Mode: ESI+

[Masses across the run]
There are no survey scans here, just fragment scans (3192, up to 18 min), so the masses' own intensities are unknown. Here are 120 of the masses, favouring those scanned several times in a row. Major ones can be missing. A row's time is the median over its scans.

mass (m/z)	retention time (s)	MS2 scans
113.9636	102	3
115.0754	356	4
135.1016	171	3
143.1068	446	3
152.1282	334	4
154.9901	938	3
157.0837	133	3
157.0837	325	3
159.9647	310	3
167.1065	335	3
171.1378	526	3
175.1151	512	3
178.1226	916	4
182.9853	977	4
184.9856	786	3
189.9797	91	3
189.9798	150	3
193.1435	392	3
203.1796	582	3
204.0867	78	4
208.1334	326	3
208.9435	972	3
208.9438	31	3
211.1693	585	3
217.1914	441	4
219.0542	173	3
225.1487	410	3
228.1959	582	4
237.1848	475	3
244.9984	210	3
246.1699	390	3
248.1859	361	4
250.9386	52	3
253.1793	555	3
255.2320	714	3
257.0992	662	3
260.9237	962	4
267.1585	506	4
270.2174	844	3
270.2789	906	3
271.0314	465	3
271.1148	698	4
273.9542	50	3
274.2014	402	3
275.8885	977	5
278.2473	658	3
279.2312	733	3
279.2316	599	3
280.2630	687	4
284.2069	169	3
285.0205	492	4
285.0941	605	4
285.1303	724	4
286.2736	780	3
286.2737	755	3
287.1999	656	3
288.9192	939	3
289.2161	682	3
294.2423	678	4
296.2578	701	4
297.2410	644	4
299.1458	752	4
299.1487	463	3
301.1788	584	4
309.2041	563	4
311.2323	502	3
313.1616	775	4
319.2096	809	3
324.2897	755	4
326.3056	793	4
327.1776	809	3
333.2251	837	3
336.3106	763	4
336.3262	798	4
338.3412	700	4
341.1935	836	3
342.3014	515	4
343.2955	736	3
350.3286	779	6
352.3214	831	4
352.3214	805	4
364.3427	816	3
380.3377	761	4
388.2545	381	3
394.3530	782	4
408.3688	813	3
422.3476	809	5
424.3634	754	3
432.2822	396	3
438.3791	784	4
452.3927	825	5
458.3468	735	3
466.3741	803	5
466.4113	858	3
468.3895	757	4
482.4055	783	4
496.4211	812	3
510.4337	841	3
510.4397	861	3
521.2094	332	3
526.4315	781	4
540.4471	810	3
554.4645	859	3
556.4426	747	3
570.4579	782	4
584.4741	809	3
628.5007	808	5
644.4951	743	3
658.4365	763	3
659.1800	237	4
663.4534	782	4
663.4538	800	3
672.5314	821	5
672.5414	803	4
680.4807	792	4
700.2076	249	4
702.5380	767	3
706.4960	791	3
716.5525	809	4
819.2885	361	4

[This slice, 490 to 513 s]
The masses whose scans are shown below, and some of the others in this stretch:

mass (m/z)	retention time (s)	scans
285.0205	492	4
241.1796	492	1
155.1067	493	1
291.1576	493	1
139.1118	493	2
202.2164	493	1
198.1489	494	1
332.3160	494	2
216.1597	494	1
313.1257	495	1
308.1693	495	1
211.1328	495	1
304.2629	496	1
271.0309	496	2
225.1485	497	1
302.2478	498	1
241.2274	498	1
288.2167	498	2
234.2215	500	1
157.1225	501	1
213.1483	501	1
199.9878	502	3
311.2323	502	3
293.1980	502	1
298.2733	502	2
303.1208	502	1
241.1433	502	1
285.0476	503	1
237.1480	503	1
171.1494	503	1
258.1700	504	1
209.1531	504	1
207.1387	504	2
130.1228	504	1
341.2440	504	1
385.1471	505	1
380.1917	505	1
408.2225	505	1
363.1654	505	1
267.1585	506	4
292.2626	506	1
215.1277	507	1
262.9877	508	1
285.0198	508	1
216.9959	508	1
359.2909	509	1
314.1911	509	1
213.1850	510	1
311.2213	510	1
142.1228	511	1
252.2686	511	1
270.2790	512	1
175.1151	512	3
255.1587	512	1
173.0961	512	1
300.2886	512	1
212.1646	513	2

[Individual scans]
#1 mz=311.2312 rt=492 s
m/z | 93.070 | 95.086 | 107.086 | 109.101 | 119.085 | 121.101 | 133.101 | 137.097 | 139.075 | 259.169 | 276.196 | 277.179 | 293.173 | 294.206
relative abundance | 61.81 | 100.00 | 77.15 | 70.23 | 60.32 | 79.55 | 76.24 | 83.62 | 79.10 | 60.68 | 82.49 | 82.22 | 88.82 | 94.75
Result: Precursor loses NH3 to 294.206. By mass alone: 133.101 C10H13+, 121.101 C9H13+, 119.085 C9H11+, 109.101 C8H13+, 107.086 C8H11+, 95.086 C7H11+, 93.070 C7H9+.

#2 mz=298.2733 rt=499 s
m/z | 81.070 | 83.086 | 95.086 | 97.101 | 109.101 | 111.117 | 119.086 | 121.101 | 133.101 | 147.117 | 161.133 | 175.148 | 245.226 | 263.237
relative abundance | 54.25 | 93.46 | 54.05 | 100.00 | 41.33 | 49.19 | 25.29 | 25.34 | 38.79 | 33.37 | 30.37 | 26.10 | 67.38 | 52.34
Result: The ion is C18H36NO2+.
Peak assignments: 81.070 = C6H9+; 83.086 = C6H11+; 95.086 = C7H11+; 97.101 = C7H13+; 109.101 = C8H13+; 111.117 = C8H15+; 119.086 = C9H11+; 121.101 = C9H13+; 133.101 = C10H13+; 147.117 = C11H15+; 161.133 = C12H17+; 245.226 = C18H29+; 263.237 = C18H31O+

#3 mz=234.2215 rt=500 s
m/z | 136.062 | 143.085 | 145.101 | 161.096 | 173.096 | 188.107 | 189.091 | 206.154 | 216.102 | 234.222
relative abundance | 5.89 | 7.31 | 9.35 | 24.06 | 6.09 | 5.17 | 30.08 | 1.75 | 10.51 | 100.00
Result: No confident match or formula.

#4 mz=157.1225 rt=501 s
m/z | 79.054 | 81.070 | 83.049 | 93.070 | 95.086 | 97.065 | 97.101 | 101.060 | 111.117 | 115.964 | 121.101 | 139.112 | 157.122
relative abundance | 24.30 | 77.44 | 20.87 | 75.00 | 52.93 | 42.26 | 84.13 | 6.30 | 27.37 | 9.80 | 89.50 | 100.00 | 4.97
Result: C9H17O2+; most likely C9H16O2 as [M+H]+. No structure assigned. Class: Lactones.
Peak assignments: 79.054 = C6H7+; 81.070 = C6H9+; 83.049 = C5H7O+; 93.070 = C7H9+; 95.086 = C7H11+; 97.065 = C6H9O+; 97.101 = C7H13+; 101.060 = C5H9O2+; 111.117 = C8H15+; 121.101 = C9H13+; 139.112 = C9H15O+; 157.122 = C9H17O2+ (precursor)
Ranked candidates for C9H16O2 [M+H]+: Delta-nonalactone, CCCCC1CCCC(=O)O1 0.31; -Nonanolactone, CCCCCC1CCC(=O)O1 0.10; 3-Methyl-4-octanolide, CCCCC1OC(=O)CC1C 0.03; none of these 0.56

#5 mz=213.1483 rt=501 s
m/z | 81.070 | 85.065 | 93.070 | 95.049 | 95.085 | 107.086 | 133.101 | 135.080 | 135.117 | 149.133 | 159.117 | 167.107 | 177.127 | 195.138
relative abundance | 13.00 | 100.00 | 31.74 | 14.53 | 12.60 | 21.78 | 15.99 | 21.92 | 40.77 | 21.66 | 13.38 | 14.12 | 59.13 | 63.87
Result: The ion is C12H21O3+.
Peak assignments: 81.070 = C6H9+; 85.065 = C5H9O+; 93.070 = C7H9+; 95.049 = C6H7O+; 95.085 = C7H11+; 107.086 = C8H11+; 133.101 = C10H13+; 135.080 = C9H11O+; 135.117 = C10H15+; 149.133 = C11H17+; 159.117 = C12H15+; 167.107 = C10H15O2+; 177.127 = C12H17O+; 195.138 = C12H19O2+

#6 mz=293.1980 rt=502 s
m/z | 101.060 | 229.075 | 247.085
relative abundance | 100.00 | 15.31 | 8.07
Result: C14H29O6+; most likely C14H28O6 as [M+H]+. No structure assigned.
Peak assignments: 101.060 = C5H9O2+

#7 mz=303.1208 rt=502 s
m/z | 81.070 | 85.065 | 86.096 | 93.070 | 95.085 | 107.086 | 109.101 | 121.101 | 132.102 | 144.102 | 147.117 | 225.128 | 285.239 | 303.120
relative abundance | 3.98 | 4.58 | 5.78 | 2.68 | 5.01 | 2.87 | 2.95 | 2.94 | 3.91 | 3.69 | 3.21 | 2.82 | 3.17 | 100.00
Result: By mass alone: 147.117 C11H15+, 144.102 C7H14NO2+, 132.102 C6H14NO2+, 121.101 C9H13+, 109.101 C8H13+, 107.086 C8H11+, 95.085 C7H11+, 93.070 C7H9+, 86.096 C5H12N+, 85.065 C5H9O+, 81.070 C6H9+.

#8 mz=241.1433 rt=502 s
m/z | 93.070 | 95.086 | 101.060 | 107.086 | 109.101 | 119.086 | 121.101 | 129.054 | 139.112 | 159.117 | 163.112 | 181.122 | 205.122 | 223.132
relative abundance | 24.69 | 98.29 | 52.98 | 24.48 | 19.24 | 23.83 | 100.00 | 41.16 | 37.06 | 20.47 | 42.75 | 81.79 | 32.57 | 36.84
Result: The ion is C13H21O4+.
Peak assignments: 93.070 = C7H9+; 95.086 = C7H11+; 101.060 = C5H9O2+; 107.086 = C8H11+; 109.101 = C8H13+; 119.086 = C9H11+; 121.101 = C9H13+; 129.054 = C6H9O3+; 139.112 = C9H15O+; 159.117 = C12H15+; 163.112 = C11H15O+; 181.122 = C11H17O2+; 205.122 = C13H17O2+; 223.132 = C13H19O3+

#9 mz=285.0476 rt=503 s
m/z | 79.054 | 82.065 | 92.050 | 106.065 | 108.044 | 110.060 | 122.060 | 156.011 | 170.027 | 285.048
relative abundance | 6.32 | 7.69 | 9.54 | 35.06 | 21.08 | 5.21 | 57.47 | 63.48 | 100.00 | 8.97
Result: C10H13N4O2S2+; most likely C10H12N4O2S2 as [M+H]+. No structure assigned.
Peak assignments: 79.054 = C6H7+; 82.065 = C5H8N+; 92.050 = C6H6N+; 106.065 = C7H8N+; 108.044 = C6H6NO+; 110.060 = C6H8NO+; 122.060 = C7H8NO+; 156.011 = C6H6NO2S+; 170.027 = C7H8NO2S+; 285.048 = C10H13N4O2S2+ (precursor)
Ranked candidates for C10H12N4O2S2 [M+H]+: CNc1ccc(S(=O)(=O)Nc2nnc(C)s2)cc1 0.44; CNc1ccc(S(=O)(=O)Nc2nc(C)ns2)cc1 0.09; none of these 0.47

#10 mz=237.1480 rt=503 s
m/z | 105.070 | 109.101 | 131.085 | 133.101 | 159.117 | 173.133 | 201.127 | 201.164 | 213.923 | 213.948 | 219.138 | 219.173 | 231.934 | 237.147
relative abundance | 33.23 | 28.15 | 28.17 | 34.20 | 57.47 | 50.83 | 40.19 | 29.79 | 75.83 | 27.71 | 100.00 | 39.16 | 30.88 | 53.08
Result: Precursor loses H2O to 219.138, 2 H2O to 201.127, CH2O2 + H2O to 173.133. By mass alone: 173.133 C13H17+, 159.117 C12H15+, 133.101 C10H13+, 131.085 C10H11+, 109.101 C8H13+, 105.070 C8H9+.

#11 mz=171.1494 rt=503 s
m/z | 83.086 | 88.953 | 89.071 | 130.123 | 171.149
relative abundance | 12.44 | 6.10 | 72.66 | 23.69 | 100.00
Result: The ion is C9H19N2O+.
Peak assignments: 83.086 = C6H11+; 89.071 = C3H9N2O+; 130.123 = C7H16NO+; 171.149 = C9H19N2O+ (precursor)

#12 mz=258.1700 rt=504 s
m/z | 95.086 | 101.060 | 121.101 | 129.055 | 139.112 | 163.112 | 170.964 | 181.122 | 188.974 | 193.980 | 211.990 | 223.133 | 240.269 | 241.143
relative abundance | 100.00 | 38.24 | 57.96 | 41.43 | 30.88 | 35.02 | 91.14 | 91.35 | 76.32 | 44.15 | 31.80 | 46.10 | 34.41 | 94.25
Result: C13H24NO4+; most likely C13H20O4 as [M+NH4]+. No structure assigned.
Peak assignments: 95.086 = C7H11+; 101.060 = C5H9O2+; 121.101 = C9H13+; 129.055 = C6H9O3+; 139.112 = C9H15O+; 163.112 = C11H15O+; 181.122 = C11H17O2+; 223.133 = C13H19O3+; 241.143 = C13H21O4+

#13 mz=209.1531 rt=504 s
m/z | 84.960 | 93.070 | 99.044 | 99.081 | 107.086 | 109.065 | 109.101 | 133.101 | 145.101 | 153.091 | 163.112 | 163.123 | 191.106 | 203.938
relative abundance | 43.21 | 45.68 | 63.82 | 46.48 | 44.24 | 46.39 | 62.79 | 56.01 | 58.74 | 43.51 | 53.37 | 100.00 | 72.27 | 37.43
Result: C13H21O2+; most likely C13H20O2 as [M+H]+. No structure assigned.
Peak assignments: 93.070 = C7H9+; 99.044 = C5H7O2+; 99.081 = C6H11O+; 107.086 = C8H11+; 109.065 = C7H9O+; 109.101 = C8H13+; 133.101 = C10H13+; 145.101 = C11H13+; 153.091 = C9H13O2+; 163.112 = C11H15O+

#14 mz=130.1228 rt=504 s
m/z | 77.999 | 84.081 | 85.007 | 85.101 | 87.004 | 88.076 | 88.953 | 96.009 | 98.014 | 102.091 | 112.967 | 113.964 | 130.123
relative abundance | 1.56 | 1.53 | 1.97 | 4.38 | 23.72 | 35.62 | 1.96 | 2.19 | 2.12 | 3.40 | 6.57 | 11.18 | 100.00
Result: C7H16NO+; most likely C7H15NO as [M+H]+. No structure assigned.

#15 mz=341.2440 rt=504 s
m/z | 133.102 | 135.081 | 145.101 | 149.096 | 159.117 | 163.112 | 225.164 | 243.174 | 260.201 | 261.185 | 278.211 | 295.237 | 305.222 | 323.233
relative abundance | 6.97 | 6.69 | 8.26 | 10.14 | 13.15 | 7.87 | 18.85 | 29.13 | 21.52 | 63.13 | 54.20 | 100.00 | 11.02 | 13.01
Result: The ion is C18H33N2O4+.
Peak assignments: 133.102 = C10H13+; 135.081 = C9H11O+; 145.101 = C11H13+; 149.096 = C10H13O+; 159.117 = C12H15+; 163.112 = C11H15O+; 225.164 = C17H21+; 243.174 = C17H23O+; 260.201 = C17H26NO+; 261.185 = C17H25O2+; 278.211 = C17H28NO2+; 295.237 = C17H31N2O2+; 305.222 = C18H29N2O2+; 323.233 = C18H31N2O3+

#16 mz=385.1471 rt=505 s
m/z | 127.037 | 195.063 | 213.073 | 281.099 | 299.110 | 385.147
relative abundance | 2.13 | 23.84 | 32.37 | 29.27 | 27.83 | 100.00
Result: Likely CC(O)CC(=O)OC(C)CC(=O)OC(C)CC(=O)OC(C)CC(=O)O (C16H26O9, [M+Na]+).
Peak assignments: 127.037 = C4H8NaO3+; 195.063 = C8H12NaO4+; 213.073 = C8H14NaO5+; 281.099 = C12H18NaO6+; 299.110 = C12H20NaO7+; 385.147 = C16H26NaO9+ (precursor)
Ranked candidates for C16H26O9 [M+Na]+: CC(O)CC(=O)OC(C)CC(=O)OC(C)CC(=O)OC(C)CC(=O)O 0.78; none of these 0.22

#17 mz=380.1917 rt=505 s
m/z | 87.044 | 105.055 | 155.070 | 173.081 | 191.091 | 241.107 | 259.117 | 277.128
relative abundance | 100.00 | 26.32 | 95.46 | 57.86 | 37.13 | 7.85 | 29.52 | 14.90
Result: Elutes with scan 16, and together they fit one molecule, C16H26O9, as [M+Na]+ there and [M+NH4]+ here. Likely CC(O)CC(=O)OC(C)CC(=O)OC(C)CC(=O)OC(C)CC(=O)O (C16H26O9, [M+NH4]+).
Peak assignments: 87.044 = C4H7O2+; 105.055 = C4H9O3+; 155.070 = C8H11O3+; 173.081 = C8H13O4+; 191.091 = C8H15O5+; 259.117 = C12H19O6+; 277.128 = C12H21O7+
Ranked candidates for C16H26O9 [M+NH4]+: CC(O)CC(=O)OC(C)CC(=O)OC(C)CC(=O)OC(C)CC(=O)O 0.71; none of these 0.29

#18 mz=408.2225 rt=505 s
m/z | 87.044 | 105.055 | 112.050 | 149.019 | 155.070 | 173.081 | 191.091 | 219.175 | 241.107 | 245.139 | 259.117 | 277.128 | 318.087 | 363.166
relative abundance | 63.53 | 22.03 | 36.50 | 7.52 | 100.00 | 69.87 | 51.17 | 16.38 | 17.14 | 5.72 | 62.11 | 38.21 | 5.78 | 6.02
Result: C18H34NO9+; most likely C18H30O9 as [M+NH4]+. No structure assigned.
Peak assignments: 87.044 = C4H7O2+; 105.055 = C4H9O3+; 155.070 = C8H11O3+; 173.081 = C8H13O4+; 191.091 = C8H15O5+; 219.175 = C15H23O+; 245.139 = C12H21O5+; 259.117 = C12H19O6+; 277.128 = C12H21O7+; 363.166 = C16H27O9+
Ranked candidates for C18H30O9 [M+NH4]+: CCOC(=O)CC(C)OC(=O)CC(C)OC(=O)CC(C)OC(=O)CC(C)O (in silico) 0.14; CCCC(O)CC(=O)OC(C)CC(=O)OC(C)CC(=O)OC(C)CC(=O)O (in silico) 0.03; none of these 0.83

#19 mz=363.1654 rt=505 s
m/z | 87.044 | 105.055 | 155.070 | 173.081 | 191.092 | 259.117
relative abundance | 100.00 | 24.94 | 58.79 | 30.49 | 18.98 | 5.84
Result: Elutes with scan 16, and the two masses fit one molecule, C16H26O9, as [M+Na]+ there and [M+H]+ here. Tentatively CC(O)CC(=O)OC(C)CC(=O)OC(C)CC(=O)OC(C)CC(=O)O (C16H26O9, [M+H]+).
Peak assignments: 87.044 = C4H7O2+; 105.055 = C4H9O3+; 155.070 = C8H11O3+; 173.081 = C8H13O4+; 191.092 = C8H15O5+; 259.117 = C12H19O6+
Ranked candidates for C16H26O9 [M+H]+: CC(O)CC(=O)OC(C)CC(=O)OC(C)CC(=O)OC(C)CC(=O)O 0.64; none of these 0.36

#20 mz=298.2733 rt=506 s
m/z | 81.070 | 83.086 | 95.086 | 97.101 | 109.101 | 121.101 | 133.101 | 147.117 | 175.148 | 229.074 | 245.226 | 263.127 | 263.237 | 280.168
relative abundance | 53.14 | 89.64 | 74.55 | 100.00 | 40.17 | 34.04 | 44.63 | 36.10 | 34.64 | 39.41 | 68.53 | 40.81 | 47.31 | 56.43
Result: The ion is C18H36NO2+.
Peak assignments: 81.070 = C6H9+; 83.086 = C6H11+; 95.086 = C7H11+; 97.101 = C7H13+; 109.101 = C8H13+; 121.101 = C9H13+; 133.101 = C10H13+; 147.117 = C11H15+; 245.226 = C18H29+; 263.237 = C18H31O+

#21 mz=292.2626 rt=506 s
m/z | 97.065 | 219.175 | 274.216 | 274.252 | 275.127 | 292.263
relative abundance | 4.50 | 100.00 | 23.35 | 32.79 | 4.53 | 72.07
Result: Best ion formula, uncertain: C19H34NO+.
Peak assignments: 97.065 = C6H9O+; 219.175 = C15H23O+; 274.252 = C19H32N+; 292.263 = C19H34NO+ (precursor)

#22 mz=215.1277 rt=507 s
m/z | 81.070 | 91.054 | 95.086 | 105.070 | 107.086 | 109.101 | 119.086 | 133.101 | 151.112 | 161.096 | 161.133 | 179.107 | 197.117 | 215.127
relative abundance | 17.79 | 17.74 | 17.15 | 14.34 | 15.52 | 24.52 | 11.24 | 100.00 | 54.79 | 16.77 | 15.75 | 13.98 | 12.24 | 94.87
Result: Tentatively the lipid FA 11:2;O2 (C11H18O4, [M+H]+).
Peak assignments: 81.070 = C6H9+; 91.054 = C7H7+; 95.086 = C7H11+; 105.070 = C8H9+; 107.086 = C8H11+; 109.101 = C8H13+; 119.086 = C9H11+; 133.101 = C10H13+; 151.112 = C10H15O+; 161.096 = C11H13O+; 179.107 = C11H15O2+; 197.117 = C11H17O3+; 215.127 = C11H19O4+ (precursor)

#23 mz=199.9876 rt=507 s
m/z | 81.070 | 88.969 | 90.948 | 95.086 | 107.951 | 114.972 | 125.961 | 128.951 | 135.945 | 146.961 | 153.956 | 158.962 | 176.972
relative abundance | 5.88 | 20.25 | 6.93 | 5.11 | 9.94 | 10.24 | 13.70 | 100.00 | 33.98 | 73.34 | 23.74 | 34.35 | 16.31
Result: Likely inorganic or metal-containing ion.

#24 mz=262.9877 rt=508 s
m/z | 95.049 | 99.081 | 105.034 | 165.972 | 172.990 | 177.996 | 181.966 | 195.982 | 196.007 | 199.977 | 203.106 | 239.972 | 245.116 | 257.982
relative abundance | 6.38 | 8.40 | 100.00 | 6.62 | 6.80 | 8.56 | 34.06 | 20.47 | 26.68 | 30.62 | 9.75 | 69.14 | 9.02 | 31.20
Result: Likely inorganic or metal-containing ion. A better scan would help confirm this.

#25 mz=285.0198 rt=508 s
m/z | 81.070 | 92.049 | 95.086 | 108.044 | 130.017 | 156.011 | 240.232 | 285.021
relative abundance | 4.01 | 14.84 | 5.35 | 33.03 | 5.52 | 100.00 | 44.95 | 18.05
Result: Likely Sulfachloropyridazine, Nc1ccc(S(=O)(=O)Nc2ccc(Cl)nn2)cc1 (C10H9ClN4O2S, [M+H]+). Class: Benzene and substituted derivatives. A better scan would help confirm this.
Peak assignments: 81.070 = C6H9+; 92.049 = C6H6N+ (*c1ccc(N)cc1); 108.044 = C6H6NO+; 130.017 = C4H5ClN3+ (*Nc1ccc(Cl)nn1); 156.011 = C6H6NO2S+ (*S(=O)(=O)c1ccc(N)cc1); 285.021 = C10H10ClN4O2S+ (precursor)
Ranked candidates for C10H9ClN4O2S [M+H]+: Sulfachloropyridazine, Nc1ccc(S(=O)(=O)Nc2ccc(Cl)nn2)cc1 0.78; Sulfaclozine, Nc1ccc(S(=O)(=O)Nc2cncc(Cl)n2)cc1 0.03; none of these 0.19

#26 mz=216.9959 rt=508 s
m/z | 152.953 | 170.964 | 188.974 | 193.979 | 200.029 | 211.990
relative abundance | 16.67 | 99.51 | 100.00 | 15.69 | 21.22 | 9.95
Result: Likely inorganic or metal-containing ion.

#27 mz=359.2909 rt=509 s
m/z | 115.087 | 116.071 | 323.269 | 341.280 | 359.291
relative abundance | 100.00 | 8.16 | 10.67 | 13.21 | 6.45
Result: Likely 3-hydroxytetradecanoyl ornithine, CCCCCCCCCCCC(O)CC(=O)NC(CCCN)C(=O)O or a close isomer (C19H38N2O4, [M+H]+).
Peak assignments: 115.087 = C5H11N2O+; 116.071 = C5H10NO2+; 323.269 = C19H35N2O2+; 341.280 = C19H37N2O3+; 359.291 = C19H39N2O4+ (precursor)

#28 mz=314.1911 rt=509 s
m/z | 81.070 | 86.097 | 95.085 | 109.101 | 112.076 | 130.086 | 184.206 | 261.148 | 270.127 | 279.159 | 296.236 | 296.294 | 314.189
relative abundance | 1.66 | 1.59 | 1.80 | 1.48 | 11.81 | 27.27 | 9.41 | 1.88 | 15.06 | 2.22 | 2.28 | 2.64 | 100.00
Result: By mass alone: 109.101 C8H13+, 95.085 C7H11+, 86.097 C5H12N+, 81.070 C6H9+.

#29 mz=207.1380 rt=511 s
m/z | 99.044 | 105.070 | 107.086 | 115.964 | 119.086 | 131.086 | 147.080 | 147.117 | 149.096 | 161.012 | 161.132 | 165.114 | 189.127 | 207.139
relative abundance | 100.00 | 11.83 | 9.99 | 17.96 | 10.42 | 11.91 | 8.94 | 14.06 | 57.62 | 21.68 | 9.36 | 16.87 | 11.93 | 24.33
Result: The ion is C13H19O2+.
Peak assignments: 99.044 = C5H7O2+; 105.070 = C8H9+; 107.086 = C8H11+; 119.086 = C9H11+; 131.086 = C10H11+; 147.080 = C10H11O+; 147.117 = C11H15+; 149.096 = C10H13O+; 161.132 = C12H17+; 189.127 = C13H17O+; 207.139 = C13H19O2+ (precursor)

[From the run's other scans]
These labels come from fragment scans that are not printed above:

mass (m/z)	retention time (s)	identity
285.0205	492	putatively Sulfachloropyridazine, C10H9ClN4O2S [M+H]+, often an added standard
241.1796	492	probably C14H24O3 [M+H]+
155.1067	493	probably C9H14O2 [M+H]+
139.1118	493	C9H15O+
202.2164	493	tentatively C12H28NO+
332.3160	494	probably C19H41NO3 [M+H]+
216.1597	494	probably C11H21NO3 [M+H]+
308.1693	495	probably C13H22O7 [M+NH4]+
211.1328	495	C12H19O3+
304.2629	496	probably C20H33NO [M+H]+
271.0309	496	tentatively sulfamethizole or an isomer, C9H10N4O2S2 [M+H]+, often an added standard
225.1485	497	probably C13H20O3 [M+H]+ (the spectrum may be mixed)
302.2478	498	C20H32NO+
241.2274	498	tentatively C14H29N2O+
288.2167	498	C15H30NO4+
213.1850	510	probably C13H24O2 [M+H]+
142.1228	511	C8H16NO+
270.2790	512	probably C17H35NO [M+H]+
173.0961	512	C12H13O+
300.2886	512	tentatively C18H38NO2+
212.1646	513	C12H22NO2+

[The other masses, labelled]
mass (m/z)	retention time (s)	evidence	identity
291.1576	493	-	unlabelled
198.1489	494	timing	probably [M+H-H2O]+ of the molecule that gives 216.1597 (C11H21NO3)
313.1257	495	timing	probably [M+Na]+ of the molecule that gives 308.1693 (C13H22O7)
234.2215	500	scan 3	unlabelled
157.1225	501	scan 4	probably C9H16O2 [M+H]+
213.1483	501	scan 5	C12H21O3+
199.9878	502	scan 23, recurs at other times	probably an inorganic or metal-containing ion (perhaps background, or a peak's tail)
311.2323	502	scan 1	unlabelled
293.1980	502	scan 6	probably C14H28O6 [M+H]+
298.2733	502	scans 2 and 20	C18H36NO2+
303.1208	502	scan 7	unlabelled
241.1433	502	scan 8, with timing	probably [M+H]+ of the molecule that gives 258.1700 (C13H20O4)
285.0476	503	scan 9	probably C10H12N4O2S2 [M+H]+
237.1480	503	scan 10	unlabelled
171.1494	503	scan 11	C9H19N2O+
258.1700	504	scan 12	probably C13H20O4 [M+NH4]+
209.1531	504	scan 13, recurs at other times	probably C13H20O2 [M+H]+ (perhaps background, or a peak's tail)
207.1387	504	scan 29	C13H19O2+
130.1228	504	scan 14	probably C7H15NO [M+H]+
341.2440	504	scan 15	C18H33N2O4+
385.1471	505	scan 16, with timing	probably [M+Na]+ of the molecule that gives 380.1917 (C16H26O9)
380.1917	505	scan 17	likely CC(O)CC(=O)OC(C)CC(=O)OC(C)CC(=O)OC(C)CC(=O)O, C16H26O9 [M+NH4]+
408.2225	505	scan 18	probably C18H30O9 [M+NH4]+
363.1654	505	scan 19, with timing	probably [M+H]+ of the molecule that gives 380.1917 (C16H26O9)
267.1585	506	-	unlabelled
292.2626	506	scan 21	tentatively C19H34NO+
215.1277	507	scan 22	tentatively FA 11:2;O2, C11H18O4 [M+H]+
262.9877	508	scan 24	probably an inorganic or metal-containing ion
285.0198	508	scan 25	likely Sulfachloropyridazine, C10H9ClN4O2S [M+H]+, often an added standard
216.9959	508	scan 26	probably an inorganic or metal-containing ion
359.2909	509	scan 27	likely 3-hydroxytetradecanoyl ornithine or an isomer, C19H38N2O4 [M+H]+
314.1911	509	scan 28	unlabelled
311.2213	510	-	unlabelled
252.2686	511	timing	probably [M+H-H2O]+ of the molecule that gives 270.2790 (C17H35NO)
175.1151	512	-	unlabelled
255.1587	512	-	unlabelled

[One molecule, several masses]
- At 494 s, 2 masses probably come from one molecule, C11H21NO3: 216.1597 [M+H]+ and 198.1489 [M+H-H2O]+.
- At 495 s, 2 masses probably come from one molecule, C13H22O7: 308.1693 [M+NH4]+ and 313.1257 [M+Na]+.
- At 504 s, 2 masses probably come from one molecule, C13H20O4: 258.1700 [M+NH4]+ and 241.1433 [M+H]+.
- At 505 s, 3 masses probably come from one molecule, likely CC(O)CC(=O)OC(C)CC(=O)OC(C)CC(=O)OC(C)CC(=O)O (C16H26O9): 380.1917 [M+NH4]+, 363.1654 [M+H]+ and 385.1471 [M+Na]+.
- At 512 s, 2 masses probably come from one molecule, C17H35NO: 270.2790 [M+H]+ and 252.2686 [M+H-H2O]+.